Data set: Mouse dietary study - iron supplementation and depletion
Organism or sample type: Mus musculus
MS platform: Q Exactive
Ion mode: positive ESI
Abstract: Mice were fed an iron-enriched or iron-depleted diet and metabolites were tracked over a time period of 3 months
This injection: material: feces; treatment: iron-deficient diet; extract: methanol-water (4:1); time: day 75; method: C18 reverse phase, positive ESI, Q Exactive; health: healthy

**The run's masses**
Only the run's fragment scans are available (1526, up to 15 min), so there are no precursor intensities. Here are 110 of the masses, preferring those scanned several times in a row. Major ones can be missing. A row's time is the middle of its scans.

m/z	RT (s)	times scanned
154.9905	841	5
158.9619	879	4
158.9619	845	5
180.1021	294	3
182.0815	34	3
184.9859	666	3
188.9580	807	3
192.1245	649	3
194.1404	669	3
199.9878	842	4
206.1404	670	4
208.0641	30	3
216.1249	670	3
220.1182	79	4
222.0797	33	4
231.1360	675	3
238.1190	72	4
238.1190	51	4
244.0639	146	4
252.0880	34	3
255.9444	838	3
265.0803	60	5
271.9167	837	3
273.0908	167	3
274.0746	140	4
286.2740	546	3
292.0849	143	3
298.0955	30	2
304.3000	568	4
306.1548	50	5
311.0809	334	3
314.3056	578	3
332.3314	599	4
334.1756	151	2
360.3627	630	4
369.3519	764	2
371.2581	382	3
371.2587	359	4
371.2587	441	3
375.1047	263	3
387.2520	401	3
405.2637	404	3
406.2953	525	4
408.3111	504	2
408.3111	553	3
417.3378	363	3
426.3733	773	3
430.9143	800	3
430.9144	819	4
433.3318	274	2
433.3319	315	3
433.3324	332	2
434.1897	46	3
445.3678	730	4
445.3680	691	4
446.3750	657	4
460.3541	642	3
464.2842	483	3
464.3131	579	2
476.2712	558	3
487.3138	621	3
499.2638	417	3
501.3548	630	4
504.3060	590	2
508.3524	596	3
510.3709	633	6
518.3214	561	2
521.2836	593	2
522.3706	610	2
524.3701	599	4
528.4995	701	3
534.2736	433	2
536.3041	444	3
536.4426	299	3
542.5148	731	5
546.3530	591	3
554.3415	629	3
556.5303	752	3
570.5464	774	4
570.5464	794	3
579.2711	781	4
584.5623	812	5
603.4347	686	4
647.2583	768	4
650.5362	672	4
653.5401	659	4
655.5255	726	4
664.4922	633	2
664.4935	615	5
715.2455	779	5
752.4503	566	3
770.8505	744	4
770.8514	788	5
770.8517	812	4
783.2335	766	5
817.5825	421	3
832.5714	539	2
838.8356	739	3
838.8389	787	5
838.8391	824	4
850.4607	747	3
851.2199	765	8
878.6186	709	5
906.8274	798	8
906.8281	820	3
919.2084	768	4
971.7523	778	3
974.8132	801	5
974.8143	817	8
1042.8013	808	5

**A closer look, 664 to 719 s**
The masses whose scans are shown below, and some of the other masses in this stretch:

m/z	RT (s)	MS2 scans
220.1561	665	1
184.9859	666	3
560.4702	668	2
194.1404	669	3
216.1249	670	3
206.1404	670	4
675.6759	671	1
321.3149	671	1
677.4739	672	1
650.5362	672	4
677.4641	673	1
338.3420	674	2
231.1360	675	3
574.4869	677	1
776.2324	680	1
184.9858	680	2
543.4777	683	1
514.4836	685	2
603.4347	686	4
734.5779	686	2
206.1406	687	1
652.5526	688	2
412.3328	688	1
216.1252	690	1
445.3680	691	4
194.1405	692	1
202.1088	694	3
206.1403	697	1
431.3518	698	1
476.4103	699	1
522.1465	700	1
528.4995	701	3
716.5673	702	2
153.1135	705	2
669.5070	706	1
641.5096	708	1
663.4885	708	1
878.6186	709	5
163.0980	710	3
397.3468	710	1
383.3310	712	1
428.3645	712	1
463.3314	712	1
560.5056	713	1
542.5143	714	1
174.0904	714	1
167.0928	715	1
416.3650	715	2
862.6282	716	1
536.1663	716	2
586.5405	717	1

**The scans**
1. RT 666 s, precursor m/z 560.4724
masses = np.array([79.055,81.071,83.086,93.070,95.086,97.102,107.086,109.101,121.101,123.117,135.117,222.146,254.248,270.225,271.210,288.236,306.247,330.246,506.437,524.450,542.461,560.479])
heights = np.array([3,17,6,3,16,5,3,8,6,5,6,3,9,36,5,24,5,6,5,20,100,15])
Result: Tentative composition C32H66NO4S+. Estimated probability 0.53.
Annotated peaks:
- m/z 560.479 C32H66NO4S+ precursor
- m/z 542.461 C32H64NO3S+
- m/z 524.450 C32H62NO2S+
- m/z 330.246 C18H36NO2S+
- m/z 306.247 C16H36NO2S+
- m/z 288.236 C16H34NOS+
- m/z 271.210 C16H31OS+
- m/z 270.225 C16H32NS+
- m/z 254.248 C16H32NO+
- m/z 135.117 C10H15+
- m/z 123.117 C9H15+
- m/z 121.101 C9H13+
- m/z 109.101 C8H13+
- m/z 97.102 C7H13+
- m/z 95.086 C7H11+
- m/z 83.086 C6H11+
- m/z 81.071 C6H9+

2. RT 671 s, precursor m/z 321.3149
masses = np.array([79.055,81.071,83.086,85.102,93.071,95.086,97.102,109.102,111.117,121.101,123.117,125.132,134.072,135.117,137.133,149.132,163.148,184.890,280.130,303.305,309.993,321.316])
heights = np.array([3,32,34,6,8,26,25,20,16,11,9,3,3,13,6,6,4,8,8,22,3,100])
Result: Composition C22H41O+; not identified further. May be an in-source fragment. Estimated probability 1.00.
Annotated peaks:
- m/z 321.316 C22H41O+ precursor
- m/z 303.305 C22H39+
- m/z 163.148 C12H19+
- m/z 149.132 C11H17+
- m/z 137.133 C10H17+
- m/z 135.117 C10H15+
- m/z 125.132 C9H17+
- m/z 123.117 C9H15+
- m/z 121.101 C9H13+
- m/z 111.117 C8H15+
- m/z 109.102 C8H13+
- m/z 97.102 C7H13+
- m/z 95.086 C7H11+
- m/z 93.071 C7H9+
- m/z 85.102 C6H13+
- m/z 83.086 C6H11+
- m/z 81.071 C6H9+
- m/z 79.055 C6H7+

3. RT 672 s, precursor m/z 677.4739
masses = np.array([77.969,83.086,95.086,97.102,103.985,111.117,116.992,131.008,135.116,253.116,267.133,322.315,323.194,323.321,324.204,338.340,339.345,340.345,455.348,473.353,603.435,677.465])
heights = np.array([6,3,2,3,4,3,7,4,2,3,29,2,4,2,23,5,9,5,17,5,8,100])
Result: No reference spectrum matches. Formula: undetermined. By mass alone: 111.117 C8H15+, 97.102 C7H13+, 95.086 C7H11+, 83.086 C6H11+.

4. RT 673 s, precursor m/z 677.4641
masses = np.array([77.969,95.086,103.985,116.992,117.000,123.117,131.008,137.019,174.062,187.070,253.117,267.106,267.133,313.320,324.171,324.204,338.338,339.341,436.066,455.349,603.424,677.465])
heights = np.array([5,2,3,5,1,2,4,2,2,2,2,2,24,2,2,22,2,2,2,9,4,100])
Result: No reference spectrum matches. Formula: undetermined. By mass alone: 123.117 C9H15+, 95.086 C7H11+.

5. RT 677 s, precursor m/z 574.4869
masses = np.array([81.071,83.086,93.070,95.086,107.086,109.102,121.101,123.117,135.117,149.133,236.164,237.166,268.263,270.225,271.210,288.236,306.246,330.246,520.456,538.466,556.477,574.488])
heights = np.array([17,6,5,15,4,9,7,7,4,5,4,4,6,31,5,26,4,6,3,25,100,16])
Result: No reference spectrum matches. Ranked ion formulas (unconfirmed): C33H68NO4S+, score 0.54. If right, neutral C33H67NO4S, [M+H]+. Under C33H68NO4S+: assigned ions: 556.477 C33H66NO3S+, 538.466 C33H64NO2S+, 330.246 C18H36NO2S+, 306.246 C16H36NO2S+, 288.236 C16H34NOS+, 271.210 C16H31OS+, 270.225 C16H32NS+, 268.263 C17H34NO+, 149.133 C11H17+, 123.117 C9H15+, 121.101 C9H13+, 109.102 C8H13+, 95.086 C7H11+, 93.070 C7H9+, 83.086 C6H11+, 81.071 C6H9+. Mass differences fit H2O to 556.477, 2 H2O to 538.466.

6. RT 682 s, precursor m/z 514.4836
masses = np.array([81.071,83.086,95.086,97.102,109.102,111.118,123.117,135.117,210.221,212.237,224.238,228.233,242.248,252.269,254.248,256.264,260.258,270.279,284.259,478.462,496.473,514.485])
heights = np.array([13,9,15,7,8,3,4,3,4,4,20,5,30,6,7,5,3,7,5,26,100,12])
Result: A weak lead: Cer 31:0;O3, C31H63NO4, [M+H]+. Estimated probability 0.64.
Annotated peaks:
- m/z 514.485 C31H64NO4+ precursor
- m/z 496.473 C31H62NO3+
- m/z 478.462 C31H60NO2+
- m/z 284.259 C17H34NO2+
- m/z 256.264 C16H34NO+
- m/z 254.248 C16H32NO+
- m/z 252.269 C17H34N+
- m/z 242.248 C15H32NO+
- m/z 228.233 C14H30NO+
- m/z 224.238 C15H30N+
- m/z 212.237 C14H30N+
- m/z 123.117 C9H15+
- m/z 109.102 C8H13+
- m/z 97.102 C7H13+
- m/z 95.086 C7H11+
- m/z 83.086 C6H11+
- m/z 81.071 C6H9+

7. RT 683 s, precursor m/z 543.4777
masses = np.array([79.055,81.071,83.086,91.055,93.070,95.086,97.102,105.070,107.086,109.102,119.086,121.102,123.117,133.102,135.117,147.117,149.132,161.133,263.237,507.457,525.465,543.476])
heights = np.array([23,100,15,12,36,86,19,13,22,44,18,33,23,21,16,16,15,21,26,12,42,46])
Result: Composition C36H63O3+; not identified further. Estimated probability 0.97.
Annotated peaks:
- m/z 543.476 C36H63O3+ precursor
- m/z 507.457 C36H59O+
- m/z 263.237 C18H31O+
- m/z 161.133 C12H17+
- m/z 149.132 C11H17+
- m/z 147.117 C11H15+
- m/z 135.117 C10H15+
- m/z 133.102 C10H13+
- m/z 123.117 C9H15+
- m/z 121.102 C9H13+
- m/z 119.086 C9H11+
- m/z 109.102 C8H13+
- m/z 107.086 C8H11+
- m/z 105.070 C8H9+
- m/z 97.102 C7H13+
- m/z 95.086 C7H11+
- m/z 93.070 C7H9+
- m/z 91.055 C7H7+
- m/z 83.086 C6H11+
- m/z 81.071 C6H9+
- m/z 79.055 C6H7+

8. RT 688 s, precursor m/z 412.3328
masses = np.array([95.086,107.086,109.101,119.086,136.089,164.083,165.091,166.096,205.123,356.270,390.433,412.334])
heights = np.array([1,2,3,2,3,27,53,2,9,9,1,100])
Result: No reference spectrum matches. Formula: undetermined. Mass differences fit C4H8 to 356.270. By mass alone: 109.101 C8H13+.

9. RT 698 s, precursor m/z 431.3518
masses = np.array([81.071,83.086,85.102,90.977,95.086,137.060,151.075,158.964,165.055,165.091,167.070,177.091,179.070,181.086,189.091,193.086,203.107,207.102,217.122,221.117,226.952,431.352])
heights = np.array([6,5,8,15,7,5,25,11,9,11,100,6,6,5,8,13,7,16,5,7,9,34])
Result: Composition C28H47O3+; not identified further. Estimated probability 0.99.
Annotated peaks:
- m/z 431.352 C28H47O3+ precursor
- m/z 221.117 C13H17O3+
- m/z 217.122 C14H17O2+
- m/z 207.102 C12H15O3+
- m/z 203.107 C13H15O2+
- m/z 193.086 C11H13O3+
- m/z 189.091 C12H13O2+
- m/z 181.086 C10H13O3+
- m/z 179.070 C10H11O3+
- m/z 177.091 C11H13O2+
- m/z 167.070 C9H11O3+
- m/z 165.091 C10H13O2+
- m/z 165.055 C9H9O3+
- m/z 151.075 C9H11O2+
- m/z 137.060 C8H9O2+
- m/z 95.086 C7H11+
- m/z 85.102 C6H13+
- m/z 83.086 C6H11+
- m/z 81.071 C6H9+

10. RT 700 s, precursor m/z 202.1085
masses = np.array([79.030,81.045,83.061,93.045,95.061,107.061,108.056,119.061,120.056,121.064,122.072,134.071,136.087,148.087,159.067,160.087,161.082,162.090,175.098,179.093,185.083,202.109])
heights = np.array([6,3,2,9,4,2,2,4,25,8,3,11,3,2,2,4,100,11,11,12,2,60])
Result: Composition C10H12N5+; not identified further. Estimated probability 0.99.
Annotated peaks:
- m/z 202.109 C10H12N5+ precursor
- m/z 175.098 C9H11N4+
- m/z 162.090 C8H10N4+•
- m/z 161.082 C8H9N4+
- m/z 134.071 C7H8N3+
- m/z 120.056 C6H6N3+
- m/z 95.061 C5H7N2+
- m/z 93.045 C5H5N2+
- m/z 79.030 C4H3N2+

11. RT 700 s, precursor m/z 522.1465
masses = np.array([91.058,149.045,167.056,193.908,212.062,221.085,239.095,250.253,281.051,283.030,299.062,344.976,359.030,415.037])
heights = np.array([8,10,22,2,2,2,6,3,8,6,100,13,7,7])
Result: Reads as siloxane background ion. Estimated probability 0.95.

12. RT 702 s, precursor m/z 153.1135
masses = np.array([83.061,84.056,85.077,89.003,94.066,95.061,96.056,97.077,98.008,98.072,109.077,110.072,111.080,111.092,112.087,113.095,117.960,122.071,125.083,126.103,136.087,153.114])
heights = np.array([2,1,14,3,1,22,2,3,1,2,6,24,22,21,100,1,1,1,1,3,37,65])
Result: Composition C7H13N4+; not identified further. Estimated probability 1.00.
Annotated peaks:
- m/z 153.114 C7H13N4+ precursor
- m/z 136.087 C7H10N3+
- m/z 112.087 C5H10N3+
- m/z 111.092 C6H11N2+
- m/z 110.072 C5H8N3+
- m/z 109.077 C6H9N2+
- m/z 95.061 C5H7N2+
- m/z 85.077 C4H9N2+

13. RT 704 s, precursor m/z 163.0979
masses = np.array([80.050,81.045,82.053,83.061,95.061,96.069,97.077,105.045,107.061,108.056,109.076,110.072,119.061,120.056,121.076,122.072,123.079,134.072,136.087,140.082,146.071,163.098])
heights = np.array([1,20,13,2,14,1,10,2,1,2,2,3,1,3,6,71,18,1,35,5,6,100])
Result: Composition C8H11N4+; not identified further. Estimated probability 1.00.
Annotated peaks:
- m/z 163.098 C8H11N4+ precursor
- m/z 146.071 C8H8N3+
- m/z 136.087 C7H10N3+
- m/z 123.079 C6H9N3+•
- m/z 122.072 C6H8N3+
- m/z 121.076 C7H9N2+
- m/z 97.077 C5H9N2+
- m/z 95.061 C5H7N2+
- m/z 81.045 C4H5N2+

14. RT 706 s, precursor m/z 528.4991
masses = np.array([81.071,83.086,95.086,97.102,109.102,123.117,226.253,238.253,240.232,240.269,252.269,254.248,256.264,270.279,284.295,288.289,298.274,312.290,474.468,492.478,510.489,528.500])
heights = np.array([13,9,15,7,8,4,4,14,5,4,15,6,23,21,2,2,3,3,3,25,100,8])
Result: C32H66NO4+; most likely C32H65NO4 as [M+H]+. No structure assigned. Estimated probability 0.99. Likely class: Sphingolipids.
Annotated peaks:
- m/z 528.500 C32H66NO4+ precursor
- m/z 510.489 C32H64NO3+
- m/z 492.478 C32H62NO2+
- m/z 270.279 C17H36NO+
- m/z 256.264 C16H34NO+
- m/z 254.248 C16H32NO+
- m/z 252.269 C17H34N+
- m/z 240.232 C15H30NO+
- m/z 238.253 C16H32N+
- m/z 109.102 C8H13+
- m/z 97.102 C7H13+
- m/z 95.086 C7H11+
- m/z 83.086 C6H11+
- m/z 81.071 C6H9+

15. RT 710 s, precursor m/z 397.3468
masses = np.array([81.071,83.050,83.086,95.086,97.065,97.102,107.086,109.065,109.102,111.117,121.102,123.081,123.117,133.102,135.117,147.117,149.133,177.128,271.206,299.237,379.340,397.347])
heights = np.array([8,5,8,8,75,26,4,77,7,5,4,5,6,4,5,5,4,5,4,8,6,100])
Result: C28H45O+; most likely C28H44O as [M+H]+. No structure assigned. Estimated probability 0.95.
Annotated peaks:
- m/z 397.347 C28H45O+ precursor
- m/z 299.237 C21H31O+
- m/z 271.206 C19H27O+
- m/z 177.128 C12H17O+
- m/z 149.133 C11H17+
- m/z 147.117 C11H15+
- m/z 135.117 C10H15+
- m/z 133.102 C10H13+
- m/z 123.117 C9H15+
- m/z 123.081 C8H11O+
- m/z 121.102 C9H13+
- m/z 111.117 C8H15+
- m/z 109.102 C8H13+
- m/z 109.065 C7H9O+
- m/z 107.086 C8H11+
- m/z 97.102 C7H13+
- m/z 97.065 C6H9O+
- m/z 95.086 C7H11+
- m/z 83.086 C6H11+
- m/z 83.050 C5H7O+
- m/z 81.071 C6H9+

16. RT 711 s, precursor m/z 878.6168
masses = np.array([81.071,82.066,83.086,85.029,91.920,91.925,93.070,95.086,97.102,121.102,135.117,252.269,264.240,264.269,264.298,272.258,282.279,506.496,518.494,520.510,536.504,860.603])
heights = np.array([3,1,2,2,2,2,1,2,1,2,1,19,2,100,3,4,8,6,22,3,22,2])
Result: A weak lead: Hex2Cer 34:1;O3, C46H87NO14, [M+H]+. Estimated probability 0.74.
Annotated peaks:
- m/z 536.504 C34H66NO3+
- m/z 518.494 C34H64NO2+
- m/z 506.496 C33H64NO2+
- m/z 282.279 C18H36NO+
- m/z 264.269 C18H34N+
- m/z 252.269 C17H34N+

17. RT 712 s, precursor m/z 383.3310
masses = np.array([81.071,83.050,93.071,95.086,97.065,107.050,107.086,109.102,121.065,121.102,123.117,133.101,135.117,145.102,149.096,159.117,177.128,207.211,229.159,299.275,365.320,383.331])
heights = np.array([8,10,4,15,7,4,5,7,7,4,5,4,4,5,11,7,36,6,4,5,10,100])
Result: Composition C27H43O+; not identified further. Estimated probability 1.00.
Annotated peaks:
- m/z 383.331 C27H43O+ precursor
- m/z 365.320 C27H41+
- m/z 299.275 C22H35+
- m/z 229.159 C16H21O+
- m/z 207.211 C15H27+
- m/z 177.128 C12H17O+
- m/z 159.117 C12H15+
- m/z 149.096 C10H13O+
- m/z 145.102 C11H13+
- m/z 135.117 C10H15+
- m/z 133.101 C10H13+
- m/z 123.117 C9H15+
- m/z 121.102 C9H13+
- m/z 121.065 C8H9O+
- m/z 109.102 C8H13+
- m/z 107.086 C8H11+
- m/z 107.050 C7H7O+
- m/z 97.065 C6H9O+
- m/z 95.086 C7H11+
- m/z 93.071 C7H9+
- m/z 83.050 C5H7O+
- m/z 81.071 C6H9+

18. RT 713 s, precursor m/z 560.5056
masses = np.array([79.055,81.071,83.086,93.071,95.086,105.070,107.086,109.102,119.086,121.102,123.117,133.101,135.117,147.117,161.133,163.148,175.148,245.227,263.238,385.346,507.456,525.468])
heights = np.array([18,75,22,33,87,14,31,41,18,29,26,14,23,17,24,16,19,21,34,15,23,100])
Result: Tentative composition C36H66NO3+. Estimated probability 0.74.
Annotated peaks:
- m/z 525.468 C36H61O2+
- m/z 507.456 C36H59O+
- m/z 263.238 C18H31O+
- m/z 245.227 C18H29+
- m/z 175.148 C13H19+
- m/z 163.148 C12H19+
- m/z 161.133 C12H17+
- m/z 147.117 C11H15+
- m/z 135.117 C10H15+
- m/z 133.101 C10H13+
- m/z 123.117 C9H15+
- m/z 121.102 C9H13+
- m/z 119.086 C9H11+
- m/z 109.102 C8H13+
- m/z 107.086 C8H11+
- m/z 105.070 C8H9+
- m/z 95.086 C7H11+
- m/z 93.071 C7H9+
- m/z 83.086 C6H11+
- m/z 81.071 C6H9+
- m/z 79.055 C6H7+

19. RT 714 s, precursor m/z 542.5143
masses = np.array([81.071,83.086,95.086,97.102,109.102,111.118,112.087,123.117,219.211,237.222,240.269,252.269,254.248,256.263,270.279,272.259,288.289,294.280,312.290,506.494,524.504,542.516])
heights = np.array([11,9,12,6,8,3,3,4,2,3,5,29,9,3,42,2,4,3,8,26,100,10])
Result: C33H68NO4+; most likely C33H67NO4 as [M+H]+. No structure assigned. Estimated probability 0.99.
Annotated peaks:
- m/z 542.516 C33H68NO4+ precursor
- m/z 524.504 C33H66NO3+
- m/z 506.494 C33H64NO2+
- m/z 312.290 C19H38NO2+
- m/z 288.289 C17H38NO2+
- m/z 270.279 C17H36NO+
- m/z 254.248 C16H32NO+
- m/z 252.269 C17H34N+
- m/z 240.269 C16H34N+
- m/z 109.102 C8H13+
- m/z 97.102 C7H13+
- m/z 95.086 C7H11+
- m/z 83.086 C6H11+
- m/z 81.071 C6H9+

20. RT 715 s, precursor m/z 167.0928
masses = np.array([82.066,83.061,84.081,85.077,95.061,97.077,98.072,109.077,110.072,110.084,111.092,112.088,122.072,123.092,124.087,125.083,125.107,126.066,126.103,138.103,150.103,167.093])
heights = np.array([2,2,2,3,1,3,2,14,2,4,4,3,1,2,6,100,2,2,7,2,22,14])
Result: C7H11N4O+; most likely C7H10N4O as [M+H]+. No structure assigned. Estimated probability 0.93.
Annotated peaks:
- m/z 167.093 C7H11N4O+ precursor
- m/z 125.083 C5H9N4+
- m/z 124.087 C6H10N3+
- m/z 111.092 C6H11N2+
- m/z 109.077 C6H9N2+
Possible structures for C7H10N4O [M+H]+ (probability):
- CC(=O)Nc1nc(C)nc(C)n1 (in silico) (6%)
- CC(=O)Nc1nnc(C)c(C)n1 (in silico) (5%)
- N-[6-(methylamino)pyrimidin-4-yl]acetamide, CNc1cc(NC(C)=O)ncn1 (4%)
- not listed (85%)

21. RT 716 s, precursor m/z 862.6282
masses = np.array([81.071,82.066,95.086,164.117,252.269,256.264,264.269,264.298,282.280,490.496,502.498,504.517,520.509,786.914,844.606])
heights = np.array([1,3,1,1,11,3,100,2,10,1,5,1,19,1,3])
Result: Hex2Cer 18:1;O2/16:0, C46H87NO13, [M+H]+ (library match). Double-bond positions are not determined. Belongs to dihexosylceramide.
Annotated peaks:
- m/z 520.509 C34H66NO2+
- m/z 504.517 C34H66NO+
- m/z 502.498 C34H64NO+
- m/z 282.280 C18H36NO+
- m/z 264.269 C18H34N+
- m/z 256.264 C16H34NO+
- m/z 252.269 C17H34N+
- m/z 95.086 C7H11+
- m/z 82.066 C5H8N+

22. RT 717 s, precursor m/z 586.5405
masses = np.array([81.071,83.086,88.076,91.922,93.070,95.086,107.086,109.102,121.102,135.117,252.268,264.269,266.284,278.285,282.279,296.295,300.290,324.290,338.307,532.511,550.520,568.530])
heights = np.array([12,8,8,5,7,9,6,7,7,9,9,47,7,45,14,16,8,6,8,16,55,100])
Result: Likely the lipid Cer 35:0;O4 (C35H71NO5, [M+H]+). Estimated probability 0.88.
Annotated peaks:
- m/z 568.530 C35H70NO4+
- m/z 550.520 C35H68NO3+
- m/z 532.511 C35H66NO2+
- m/z 300.290 C18H38NO2+
- m/z 296.295 C19H38NO+
- m/z 282.279 C18H36NO+
- m/z 278.285 C19H36N+
- m/z 266.284 C18H36N+
- m/z 264.269 C18H34N+
- m/z 135.117 C10H15+
- m/z 121.102 C9H13+
- m/z 109.102 C8H13+
- m/z 107.086 C8H11+
- m/z 95.086 C7H11+
- m/z 93.070 C7H9+
- m/z 88.076 C4H10NO+
- m/z 83.086 C6H11+
- m/z 81.071 C6H9+

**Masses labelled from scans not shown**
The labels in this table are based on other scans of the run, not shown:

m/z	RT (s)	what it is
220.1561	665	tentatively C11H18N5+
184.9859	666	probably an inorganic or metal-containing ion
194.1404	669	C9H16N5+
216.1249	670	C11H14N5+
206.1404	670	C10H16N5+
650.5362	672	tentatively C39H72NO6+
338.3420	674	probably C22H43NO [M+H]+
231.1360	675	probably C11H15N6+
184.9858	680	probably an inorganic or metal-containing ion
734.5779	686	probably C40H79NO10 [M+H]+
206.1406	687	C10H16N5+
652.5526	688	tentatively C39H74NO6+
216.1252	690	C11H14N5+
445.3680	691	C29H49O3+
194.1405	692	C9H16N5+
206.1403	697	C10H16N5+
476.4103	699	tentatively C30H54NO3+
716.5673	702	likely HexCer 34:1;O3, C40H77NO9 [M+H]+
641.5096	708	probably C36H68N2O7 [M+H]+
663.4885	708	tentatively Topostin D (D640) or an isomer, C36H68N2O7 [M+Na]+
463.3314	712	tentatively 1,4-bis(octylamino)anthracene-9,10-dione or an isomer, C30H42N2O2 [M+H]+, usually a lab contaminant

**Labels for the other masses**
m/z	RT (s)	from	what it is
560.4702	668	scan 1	tentatively C32H66NO4S+
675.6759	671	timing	probably [2M+H]+ of the molecule that gives 338.3420 (C22H43NO)
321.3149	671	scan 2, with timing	probably [M+H-NH3]+ of the molecule that gives 338.3420 (C22H43NO)
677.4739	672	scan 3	no label
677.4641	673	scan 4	no label
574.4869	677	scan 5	no label
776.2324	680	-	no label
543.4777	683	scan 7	C36H63O3+
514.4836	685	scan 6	tentatively Cer 31:0;O3, C31H63NO4 [M+H]+
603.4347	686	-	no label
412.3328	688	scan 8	no label
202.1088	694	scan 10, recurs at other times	C10H12N5+ (perhaps background, or a peak's tail)
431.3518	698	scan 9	C28H47O3+
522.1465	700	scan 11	probably a siloxane background ion
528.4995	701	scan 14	probably C32H65NO4 [M+H]+
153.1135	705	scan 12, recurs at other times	C7H13N4+ (perhaps background, or a peak's tail)
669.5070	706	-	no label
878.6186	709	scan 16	tentatively Hex2Cer 34:1;O3, C46H87NO14 [M+H]+
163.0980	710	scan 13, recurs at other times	C8H11N4+ (perhaps background, or a peak's tail)
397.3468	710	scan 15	probably C28H44O [M+H]+
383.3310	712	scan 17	C27H43O+
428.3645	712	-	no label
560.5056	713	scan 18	tentatively C36H66NO3+
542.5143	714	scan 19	probably C33H67NO4 [M+H]+
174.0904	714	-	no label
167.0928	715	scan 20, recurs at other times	probably C7H10N4O [M+H]+ (perhaps background, or a peak's tail)
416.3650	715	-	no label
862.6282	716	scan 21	putatively Hex2Cer 18:1;O2/16:0, C46H87NO13 [M+H]+
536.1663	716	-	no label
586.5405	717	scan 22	likely Cer 35:0;O4, C35H71NO5 [M+H]+

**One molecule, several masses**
- At 674 s, 3 masses probably come from one molecule, C22H43NO: 338.3420 [M+H]+, 675.6759 [2M+H]+ and 321.3149 [M+H-NH3]+.